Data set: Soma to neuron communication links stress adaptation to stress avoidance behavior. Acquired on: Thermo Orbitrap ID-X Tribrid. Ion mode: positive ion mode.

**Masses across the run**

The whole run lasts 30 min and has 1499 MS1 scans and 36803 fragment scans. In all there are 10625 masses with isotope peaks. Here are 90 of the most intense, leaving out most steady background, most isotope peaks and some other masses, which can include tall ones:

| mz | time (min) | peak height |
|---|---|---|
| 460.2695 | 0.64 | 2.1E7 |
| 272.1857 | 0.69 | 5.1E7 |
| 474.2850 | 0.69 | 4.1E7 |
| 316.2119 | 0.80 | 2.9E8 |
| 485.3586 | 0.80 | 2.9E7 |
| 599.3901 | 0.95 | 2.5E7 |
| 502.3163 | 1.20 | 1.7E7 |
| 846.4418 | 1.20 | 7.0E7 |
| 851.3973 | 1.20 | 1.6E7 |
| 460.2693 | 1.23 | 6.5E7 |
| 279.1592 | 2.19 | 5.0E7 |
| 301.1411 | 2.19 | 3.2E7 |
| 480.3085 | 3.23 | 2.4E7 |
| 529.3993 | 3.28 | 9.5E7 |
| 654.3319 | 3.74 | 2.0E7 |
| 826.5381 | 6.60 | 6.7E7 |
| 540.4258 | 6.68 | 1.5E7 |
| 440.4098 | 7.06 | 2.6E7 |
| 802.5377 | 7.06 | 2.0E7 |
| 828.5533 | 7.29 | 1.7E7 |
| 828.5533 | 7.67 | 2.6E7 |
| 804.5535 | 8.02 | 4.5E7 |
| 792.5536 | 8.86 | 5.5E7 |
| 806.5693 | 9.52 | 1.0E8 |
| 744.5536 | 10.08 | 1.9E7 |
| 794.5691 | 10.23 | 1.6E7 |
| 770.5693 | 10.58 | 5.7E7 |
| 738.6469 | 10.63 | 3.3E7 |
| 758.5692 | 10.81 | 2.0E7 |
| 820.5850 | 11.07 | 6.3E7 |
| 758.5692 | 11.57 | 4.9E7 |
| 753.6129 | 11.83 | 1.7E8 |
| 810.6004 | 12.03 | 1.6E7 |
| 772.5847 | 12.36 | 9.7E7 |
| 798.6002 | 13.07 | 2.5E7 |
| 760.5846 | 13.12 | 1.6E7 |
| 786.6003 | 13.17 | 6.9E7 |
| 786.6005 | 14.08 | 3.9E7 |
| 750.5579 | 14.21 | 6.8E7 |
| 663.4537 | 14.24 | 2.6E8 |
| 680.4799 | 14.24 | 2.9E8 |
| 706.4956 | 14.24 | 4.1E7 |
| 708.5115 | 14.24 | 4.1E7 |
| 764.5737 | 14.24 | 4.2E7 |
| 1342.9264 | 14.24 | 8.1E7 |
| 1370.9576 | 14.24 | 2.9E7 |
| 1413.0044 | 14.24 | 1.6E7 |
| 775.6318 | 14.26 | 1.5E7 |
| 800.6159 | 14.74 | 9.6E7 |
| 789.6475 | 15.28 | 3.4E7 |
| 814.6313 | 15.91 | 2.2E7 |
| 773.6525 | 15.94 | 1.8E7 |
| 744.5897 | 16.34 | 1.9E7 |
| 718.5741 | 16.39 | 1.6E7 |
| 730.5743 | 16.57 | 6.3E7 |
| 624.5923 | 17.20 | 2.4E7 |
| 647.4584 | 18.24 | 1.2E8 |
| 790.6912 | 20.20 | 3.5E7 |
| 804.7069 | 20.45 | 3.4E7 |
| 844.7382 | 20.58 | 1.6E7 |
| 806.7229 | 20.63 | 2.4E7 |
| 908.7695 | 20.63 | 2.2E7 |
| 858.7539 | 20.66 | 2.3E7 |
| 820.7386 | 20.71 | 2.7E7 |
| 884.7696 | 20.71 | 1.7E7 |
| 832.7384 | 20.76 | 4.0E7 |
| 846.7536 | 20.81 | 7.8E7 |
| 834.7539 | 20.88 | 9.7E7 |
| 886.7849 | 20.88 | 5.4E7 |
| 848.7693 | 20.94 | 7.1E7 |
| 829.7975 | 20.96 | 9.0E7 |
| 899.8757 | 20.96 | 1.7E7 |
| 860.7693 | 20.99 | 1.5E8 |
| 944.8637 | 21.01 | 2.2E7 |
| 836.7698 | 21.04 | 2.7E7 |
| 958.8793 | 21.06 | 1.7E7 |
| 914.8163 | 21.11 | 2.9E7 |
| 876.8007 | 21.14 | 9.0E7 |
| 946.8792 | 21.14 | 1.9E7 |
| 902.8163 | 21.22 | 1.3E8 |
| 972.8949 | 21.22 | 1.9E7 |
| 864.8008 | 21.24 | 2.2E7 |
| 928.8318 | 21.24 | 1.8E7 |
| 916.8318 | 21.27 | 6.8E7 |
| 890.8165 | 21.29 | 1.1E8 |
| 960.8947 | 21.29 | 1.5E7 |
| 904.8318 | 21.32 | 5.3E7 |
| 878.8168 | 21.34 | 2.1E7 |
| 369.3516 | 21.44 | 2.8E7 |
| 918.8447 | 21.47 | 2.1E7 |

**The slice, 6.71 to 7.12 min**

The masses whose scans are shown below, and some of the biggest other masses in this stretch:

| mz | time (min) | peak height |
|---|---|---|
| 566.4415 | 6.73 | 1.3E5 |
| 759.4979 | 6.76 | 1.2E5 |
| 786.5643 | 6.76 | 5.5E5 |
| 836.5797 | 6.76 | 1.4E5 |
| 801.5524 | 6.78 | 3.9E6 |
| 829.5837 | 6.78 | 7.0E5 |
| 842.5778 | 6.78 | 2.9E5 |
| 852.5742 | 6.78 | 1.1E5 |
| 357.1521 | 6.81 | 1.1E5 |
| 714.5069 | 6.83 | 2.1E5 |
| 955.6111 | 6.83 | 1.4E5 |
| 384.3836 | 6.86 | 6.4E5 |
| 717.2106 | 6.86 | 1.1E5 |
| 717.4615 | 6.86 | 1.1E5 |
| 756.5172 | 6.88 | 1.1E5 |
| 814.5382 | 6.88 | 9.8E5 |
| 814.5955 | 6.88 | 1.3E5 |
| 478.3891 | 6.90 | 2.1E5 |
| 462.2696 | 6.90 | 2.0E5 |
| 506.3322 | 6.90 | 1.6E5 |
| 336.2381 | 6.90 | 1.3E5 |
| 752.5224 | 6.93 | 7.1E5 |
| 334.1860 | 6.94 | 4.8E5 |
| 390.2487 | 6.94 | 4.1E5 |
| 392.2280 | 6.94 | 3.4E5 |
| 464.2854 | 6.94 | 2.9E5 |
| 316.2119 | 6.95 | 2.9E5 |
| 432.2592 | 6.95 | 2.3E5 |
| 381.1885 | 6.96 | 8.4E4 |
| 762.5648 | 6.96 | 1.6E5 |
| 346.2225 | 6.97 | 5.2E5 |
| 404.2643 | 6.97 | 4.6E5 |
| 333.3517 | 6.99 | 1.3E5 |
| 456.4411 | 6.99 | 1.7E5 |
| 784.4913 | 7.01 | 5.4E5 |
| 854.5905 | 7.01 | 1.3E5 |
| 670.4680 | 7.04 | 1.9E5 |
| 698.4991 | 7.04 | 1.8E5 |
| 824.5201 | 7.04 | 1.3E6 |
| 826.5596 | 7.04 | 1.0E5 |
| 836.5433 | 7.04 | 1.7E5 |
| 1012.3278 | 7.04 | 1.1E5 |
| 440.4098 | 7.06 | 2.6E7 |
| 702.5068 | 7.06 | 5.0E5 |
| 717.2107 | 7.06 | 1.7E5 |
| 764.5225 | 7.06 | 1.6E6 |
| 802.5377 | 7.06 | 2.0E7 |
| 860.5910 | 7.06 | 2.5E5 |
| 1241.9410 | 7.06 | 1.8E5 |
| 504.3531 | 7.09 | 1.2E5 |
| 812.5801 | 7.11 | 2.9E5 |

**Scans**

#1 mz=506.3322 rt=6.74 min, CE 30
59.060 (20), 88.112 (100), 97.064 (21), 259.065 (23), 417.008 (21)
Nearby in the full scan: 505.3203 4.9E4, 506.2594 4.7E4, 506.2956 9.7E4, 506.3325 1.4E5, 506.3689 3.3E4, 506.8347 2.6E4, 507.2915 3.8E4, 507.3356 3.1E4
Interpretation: Low-mass fragments fit 97.064 C6H9O+, 88.112 C5H14N+, 59.060 C2H7N2+. The spectrum may be mixed.

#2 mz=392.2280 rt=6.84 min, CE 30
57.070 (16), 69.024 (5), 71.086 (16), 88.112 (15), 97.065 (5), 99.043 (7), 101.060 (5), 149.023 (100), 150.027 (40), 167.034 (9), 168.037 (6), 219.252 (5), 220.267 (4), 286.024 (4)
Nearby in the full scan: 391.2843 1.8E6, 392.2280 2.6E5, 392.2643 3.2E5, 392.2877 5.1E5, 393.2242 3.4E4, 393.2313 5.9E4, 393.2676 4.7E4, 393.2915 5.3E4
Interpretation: Tentative composition C18H34NO8+. The call may need more than this one scan. The spectrum may be mixed.
Assigned peaks:
  57.070 C4H9+
  71.086 C5H11+
  97.065 C6H9O+
  99.043 C5H7O2+
  101.060 C5H9O2+
  149.023 C8H5O3+
  167.034 C8H7O4+

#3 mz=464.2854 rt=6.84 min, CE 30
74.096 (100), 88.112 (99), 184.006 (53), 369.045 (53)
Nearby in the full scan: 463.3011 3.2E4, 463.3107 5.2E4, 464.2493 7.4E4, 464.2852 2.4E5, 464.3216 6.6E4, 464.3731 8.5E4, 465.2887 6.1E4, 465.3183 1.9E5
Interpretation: Tentative composition C22H42NO9+. This ion alone may not settle the call.
Assigned peaks:
  74.096 C4H12N+
  88.112 C5H14N+

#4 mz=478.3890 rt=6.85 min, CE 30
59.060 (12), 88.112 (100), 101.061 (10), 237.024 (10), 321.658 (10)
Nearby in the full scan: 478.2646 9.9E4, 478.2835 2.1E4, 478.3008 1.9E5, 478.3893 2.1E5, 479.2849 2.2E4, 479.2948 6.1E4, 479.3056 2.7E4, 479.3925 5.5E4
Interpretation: Tentative composition C29H52NO4+. Likely class: Steroids and steroid derivatives. The spectrum may be mixed.
Assigned peaks:
  88.112 C5H14N+

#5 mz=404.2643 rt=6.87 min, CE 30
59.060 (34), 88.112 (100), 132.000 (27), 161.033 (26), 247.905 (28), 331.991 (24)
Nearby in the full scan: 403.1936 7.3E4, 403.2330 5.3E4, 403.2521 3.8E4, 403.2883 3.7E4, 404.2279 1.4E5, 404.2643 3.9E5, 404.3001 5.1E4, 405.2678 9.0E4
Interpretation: Tentative composition C20H38NO7+. This scan alone may not settle the call.
Assigned peaks:
  88.112 C5H14N+

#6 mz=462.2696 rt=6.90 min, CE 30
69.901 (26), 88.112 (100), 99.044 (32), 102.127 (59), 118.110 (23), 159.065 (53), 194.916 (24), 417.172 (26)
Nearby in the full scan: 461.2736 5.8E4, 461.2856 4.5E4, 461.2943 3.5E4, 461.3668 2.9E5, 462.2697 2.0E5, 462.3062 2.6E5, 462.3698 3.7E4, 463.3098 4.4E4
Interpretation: Low-mass fragments fit 159.065 C7H11O4+, 102.127 C6H16N+, 99.044 C5H7O2+, 88.112 C5H14N+. Candidate ion formulas, none certain: C22H40NO9+, score 0.45. The spectrum may be mixed.

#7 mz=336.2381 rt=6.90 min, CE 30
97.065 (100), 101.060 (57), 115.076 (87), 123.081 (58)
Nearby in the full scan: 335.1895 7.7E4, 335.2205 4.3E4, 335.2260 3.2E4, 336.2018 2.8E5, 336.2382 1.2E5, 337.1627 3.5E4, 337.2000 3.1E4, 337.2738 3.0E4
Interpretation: The ion is C16H34NO6+.
Assigned peaks:
  97.065 C6H9O+
  101.060 C5H9O2+
  115.076 C6H11O2+
  123.081 C8H11O+

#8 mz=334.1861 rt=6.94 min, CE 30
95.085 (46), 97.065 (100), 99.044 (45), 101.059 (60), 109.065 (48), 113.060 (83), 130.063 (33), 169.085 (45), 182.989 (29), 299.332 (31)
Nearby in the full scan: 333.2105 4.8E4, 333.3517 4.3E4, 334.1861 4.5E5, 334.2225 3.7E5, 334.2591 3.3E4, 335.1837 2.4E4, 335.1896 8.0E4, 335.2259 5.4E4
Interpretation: The ion is C15H28NO7+. This scan alone may not settle the call.
Assigned peaks:
  95.085 C7H11+
  97.065 C6H9O+
  99.044 C5H7O2+
  101.059 C5H9O2+
  109.065 C7H9O+
  113.060 C6H9O2+
  169.085 C9H13O3+

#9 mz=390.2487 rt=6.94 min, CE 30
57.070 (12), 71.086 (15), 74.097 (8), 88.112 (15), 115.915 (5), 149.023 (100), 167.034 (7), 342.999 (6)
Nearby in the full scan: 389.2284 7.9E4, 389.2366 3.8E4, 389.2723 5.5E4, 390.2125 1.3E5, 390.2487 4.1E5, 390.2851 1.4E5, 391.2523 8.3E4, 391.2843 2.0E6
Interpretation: Low-mass fragments fit 88.112 C5H14N+, 74.097 C4H12N+, 71.086 C5H11+, 57.070 C4H9+.

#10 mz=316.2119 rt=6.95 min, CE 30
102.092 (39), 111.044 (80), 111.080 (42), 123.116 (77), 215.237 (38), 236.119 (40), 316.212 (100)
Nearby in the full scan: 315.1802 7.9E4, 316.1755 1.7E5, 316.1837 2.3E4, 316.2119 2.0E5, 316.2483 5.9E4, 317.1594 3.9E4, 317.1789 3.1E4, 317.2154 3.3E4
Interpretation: Tentative composition C16H30NO5+. The spectrum may be mixed.
Assigned peaks:
  111.044 C6H7O2+
  111.080 C7H11O+
  123.116 C9H15+
  316.212 precursor

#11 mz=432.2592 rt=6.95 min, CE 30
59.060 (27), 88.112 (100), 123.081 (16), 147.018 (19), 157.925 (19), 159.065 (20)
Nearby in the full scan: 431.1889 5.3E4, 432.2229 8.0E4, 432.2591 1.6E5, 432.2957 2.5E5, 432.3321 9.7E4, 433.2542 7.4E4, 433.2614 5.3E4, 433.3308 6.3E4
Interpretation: Low-mass fragments fit 159.065 C7H11O4+, 88.112 C5H14N+, 59.060 C2H7N2+. The spectrum may be mixed.

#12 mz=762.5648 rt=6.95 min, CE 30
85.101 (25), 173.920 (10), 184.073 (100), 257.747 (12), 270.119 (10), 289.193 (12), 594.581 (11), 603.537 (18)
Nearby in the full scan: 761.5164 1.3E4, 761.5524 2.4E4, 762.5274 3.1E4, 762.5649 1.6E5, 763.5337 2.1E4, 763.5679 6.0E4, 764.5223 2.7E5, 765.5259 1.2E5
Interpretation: Ion C41H81NO9P+, likely [M+H]+ of C41H80NO9P; structure open. This scan alone may not settle the call.
Assigned peaks:
  85.101 C6H13+
  184.073 C5H15NO4P+
  289.193 C15H30O3P+
  594.581 C38H76NO3+

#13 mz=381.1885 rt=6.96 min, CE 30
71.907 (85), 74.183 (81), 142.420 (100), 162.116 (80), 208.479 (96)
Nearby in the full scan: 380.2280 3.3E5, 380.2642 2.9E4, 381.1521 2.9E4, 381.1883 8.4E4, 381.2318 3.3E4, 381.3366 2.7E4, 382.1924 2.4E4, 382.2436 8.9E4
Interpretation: Tentative composition C18H30NaO7+. This ion alone may not settle the call. Much of the strong signal is not assigned to this ion. The spectrum may be mixed.

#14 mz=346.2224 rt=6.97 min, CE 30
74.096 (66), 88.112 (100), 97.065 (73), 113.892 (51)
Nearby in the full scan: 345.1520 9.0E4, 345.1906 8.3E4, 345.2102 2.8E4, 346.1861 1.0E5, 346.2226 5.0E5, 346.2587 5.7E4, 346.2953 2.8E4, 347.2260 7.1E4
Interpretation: Tentative composition C17H32NO6+.
Assigned peaks:
  74.096 C4H12N+
  88.112 C5H14N+
  97.065 C6H9O+

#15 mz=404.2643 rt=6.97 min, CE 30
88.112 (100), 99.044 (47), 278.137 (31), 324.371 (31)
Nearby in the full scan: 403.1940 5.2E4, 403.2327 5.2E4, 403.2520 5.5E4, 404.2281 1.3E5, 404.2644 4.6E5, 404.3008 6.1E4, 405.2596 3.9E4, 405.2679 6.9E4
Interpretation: Tentative composition C20H38NO7+. This scan alone may not settle the call.
Assigned peaks:
  88.112 C5H14N+
  99.044 C5H7O2+

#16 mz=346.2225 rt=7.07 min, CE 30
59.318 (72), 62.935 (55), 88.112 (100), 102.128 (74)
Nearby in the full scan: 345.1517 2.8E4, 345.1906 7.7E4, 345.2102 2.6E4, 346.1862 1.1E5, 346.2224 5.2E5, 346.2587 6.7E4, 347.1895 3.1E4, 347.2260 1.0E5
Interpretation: Tentative composition C17H32NO6+. This scan alone may not settle the call.
Assigned peaks:
  88.112 C5H14N+
  102.128 C6H16N+

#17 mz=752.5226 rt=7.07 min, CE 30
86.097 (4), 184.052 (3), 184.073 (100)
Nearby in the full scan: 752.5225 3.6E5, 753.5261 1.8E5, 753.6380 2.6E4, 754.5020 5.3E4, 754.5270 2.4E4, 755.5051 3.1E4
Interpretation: Level 3: PC 34:5 | C42H74NO8P | [M+H]+.
Assigned peaks:
  86.097 C5H12N+
  184.073 C5H15NO4P+

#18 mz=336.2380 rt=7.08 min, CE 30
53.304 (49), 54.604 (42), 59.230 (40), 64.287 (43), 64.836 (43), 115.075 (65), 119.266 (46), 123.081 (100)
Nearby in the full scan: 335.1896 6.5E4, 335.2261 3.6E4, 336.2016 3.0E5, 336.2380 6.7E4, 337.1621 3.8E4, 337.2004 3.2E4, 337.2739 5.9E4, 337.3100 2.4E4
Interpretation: The ion is C16H34NO6+. This scan alone may not settle the call. Much of the strong signal is not assigned to this ion. The spectrum may be mixed.

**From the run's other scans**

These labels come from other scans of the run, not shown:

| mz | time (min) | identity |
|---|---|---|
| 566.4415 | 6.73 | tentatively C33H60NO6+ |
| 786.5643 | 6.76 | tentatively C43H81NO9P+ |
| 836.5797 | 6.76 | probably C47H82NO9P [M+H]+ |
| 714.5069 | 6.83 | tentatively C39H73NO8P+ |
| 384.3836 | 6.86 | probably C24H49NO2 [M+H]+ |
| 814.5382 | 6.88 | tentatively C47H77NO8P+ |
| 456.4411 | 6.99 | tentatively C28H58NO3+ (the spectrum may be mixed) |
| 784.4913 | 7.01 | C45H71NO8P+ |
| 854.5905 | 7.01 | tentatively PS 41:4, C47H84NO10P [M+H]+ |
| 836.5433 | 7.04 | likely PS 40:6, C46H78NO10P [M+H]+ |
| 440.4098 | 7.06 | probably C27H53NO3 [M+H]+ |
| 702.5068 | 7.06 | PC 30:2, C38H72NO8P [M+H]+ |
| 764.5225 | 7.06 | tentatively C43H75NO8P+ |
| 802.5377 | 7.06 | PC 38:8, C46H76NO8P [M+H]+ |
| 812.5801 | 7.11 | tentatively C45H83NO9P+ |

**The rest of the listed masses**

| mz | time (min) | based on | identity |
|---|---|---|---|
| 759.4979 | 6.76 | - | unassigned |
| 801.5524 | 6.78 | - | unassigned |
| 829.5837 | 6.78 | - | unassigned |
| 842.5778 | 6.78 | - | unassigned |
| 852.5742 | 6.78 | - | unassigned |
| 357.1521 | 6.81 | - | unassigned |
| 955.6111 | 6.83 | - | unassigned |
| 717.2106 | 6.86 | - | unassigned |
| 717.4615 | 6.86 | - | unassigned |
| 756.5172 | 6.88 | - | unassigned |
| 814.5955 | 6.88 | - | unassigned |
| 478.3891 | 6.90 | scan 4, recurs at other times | tentatively C29H52NO4+ (the spectrum may be mixed) (perhaps background, or a peak's tail) |
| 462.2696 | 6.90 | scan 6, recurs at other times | unassigned (perhaps background, or a peak's tail) |
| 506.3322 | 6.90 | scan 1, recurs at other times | unassigned (perhaps background, or a peak's tail) |
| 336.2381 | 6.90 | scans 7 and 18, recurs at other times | C16H34NO6+ (perhaps background, or a peak's tail) |
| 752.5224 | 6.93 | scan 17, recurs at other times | PC 34:5, C42H74NO8P [M+H]+ (perhaps background, or a peak's tail) |
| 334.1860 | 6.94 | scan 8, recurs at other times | probably C15H28NO7+ (perhaps background, or a peak's tail) |
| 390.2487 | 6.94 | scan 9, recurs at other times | unassigned (perhaps background, or a peak's tail) |
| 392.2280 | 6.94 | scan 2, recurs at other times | tentatively C18H34NO8+ (the spectrum may be mixed) (perhaps background, or a peak's tail) |
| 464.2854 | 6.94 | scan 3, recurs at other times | tentatively C22H42NO9+ (perhaps background, or a peak's tail) |
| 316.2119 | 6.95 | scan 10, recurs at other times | tentatively C16H30NO5+ (the spectrum may be mixed) (perhaps background, or a peak's tail) |
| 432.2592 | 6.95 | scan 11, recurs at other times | unassigned (perhaps background, or a peak's tail) |
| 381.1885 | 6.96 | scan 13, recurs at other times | tentatively C18H30NaO7+ (the spectrum may be mixed) (perhaps background, or a peak's tail) |
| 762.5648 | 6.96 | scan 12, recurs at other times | probably C41H80NO9P [M+H]+ (perhaps background, or a peak's tail) |
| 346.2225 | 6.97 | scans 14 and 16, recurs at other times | tentatively C17H32NO6+ (perhaps background, or a peak's tail) |
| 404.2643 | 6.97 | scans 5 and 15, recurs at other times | tentatively C20H38NO7+ (perhaps background, or a peak's tail) |
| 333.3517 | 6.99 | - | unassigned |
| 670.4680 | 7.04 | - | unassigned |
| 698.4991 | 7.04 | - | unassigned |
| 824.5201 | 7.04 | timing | probably [M+Na]+ of the molecule that gives 802.5377 (PC 38:8) |
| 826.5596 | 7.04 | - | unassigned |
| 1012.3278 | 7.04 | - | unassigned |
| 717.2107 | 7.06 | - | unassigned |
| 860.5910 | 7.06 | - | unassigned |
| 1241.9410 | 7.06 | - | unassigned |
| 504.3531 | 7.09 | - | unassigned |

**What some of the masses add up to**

- At 7.06 min, 2 masses probably come from one molecule, PC 38:8 (C46H76NO8P): 802.5377 [M+H]+ and 824.5201 [M+Na]+.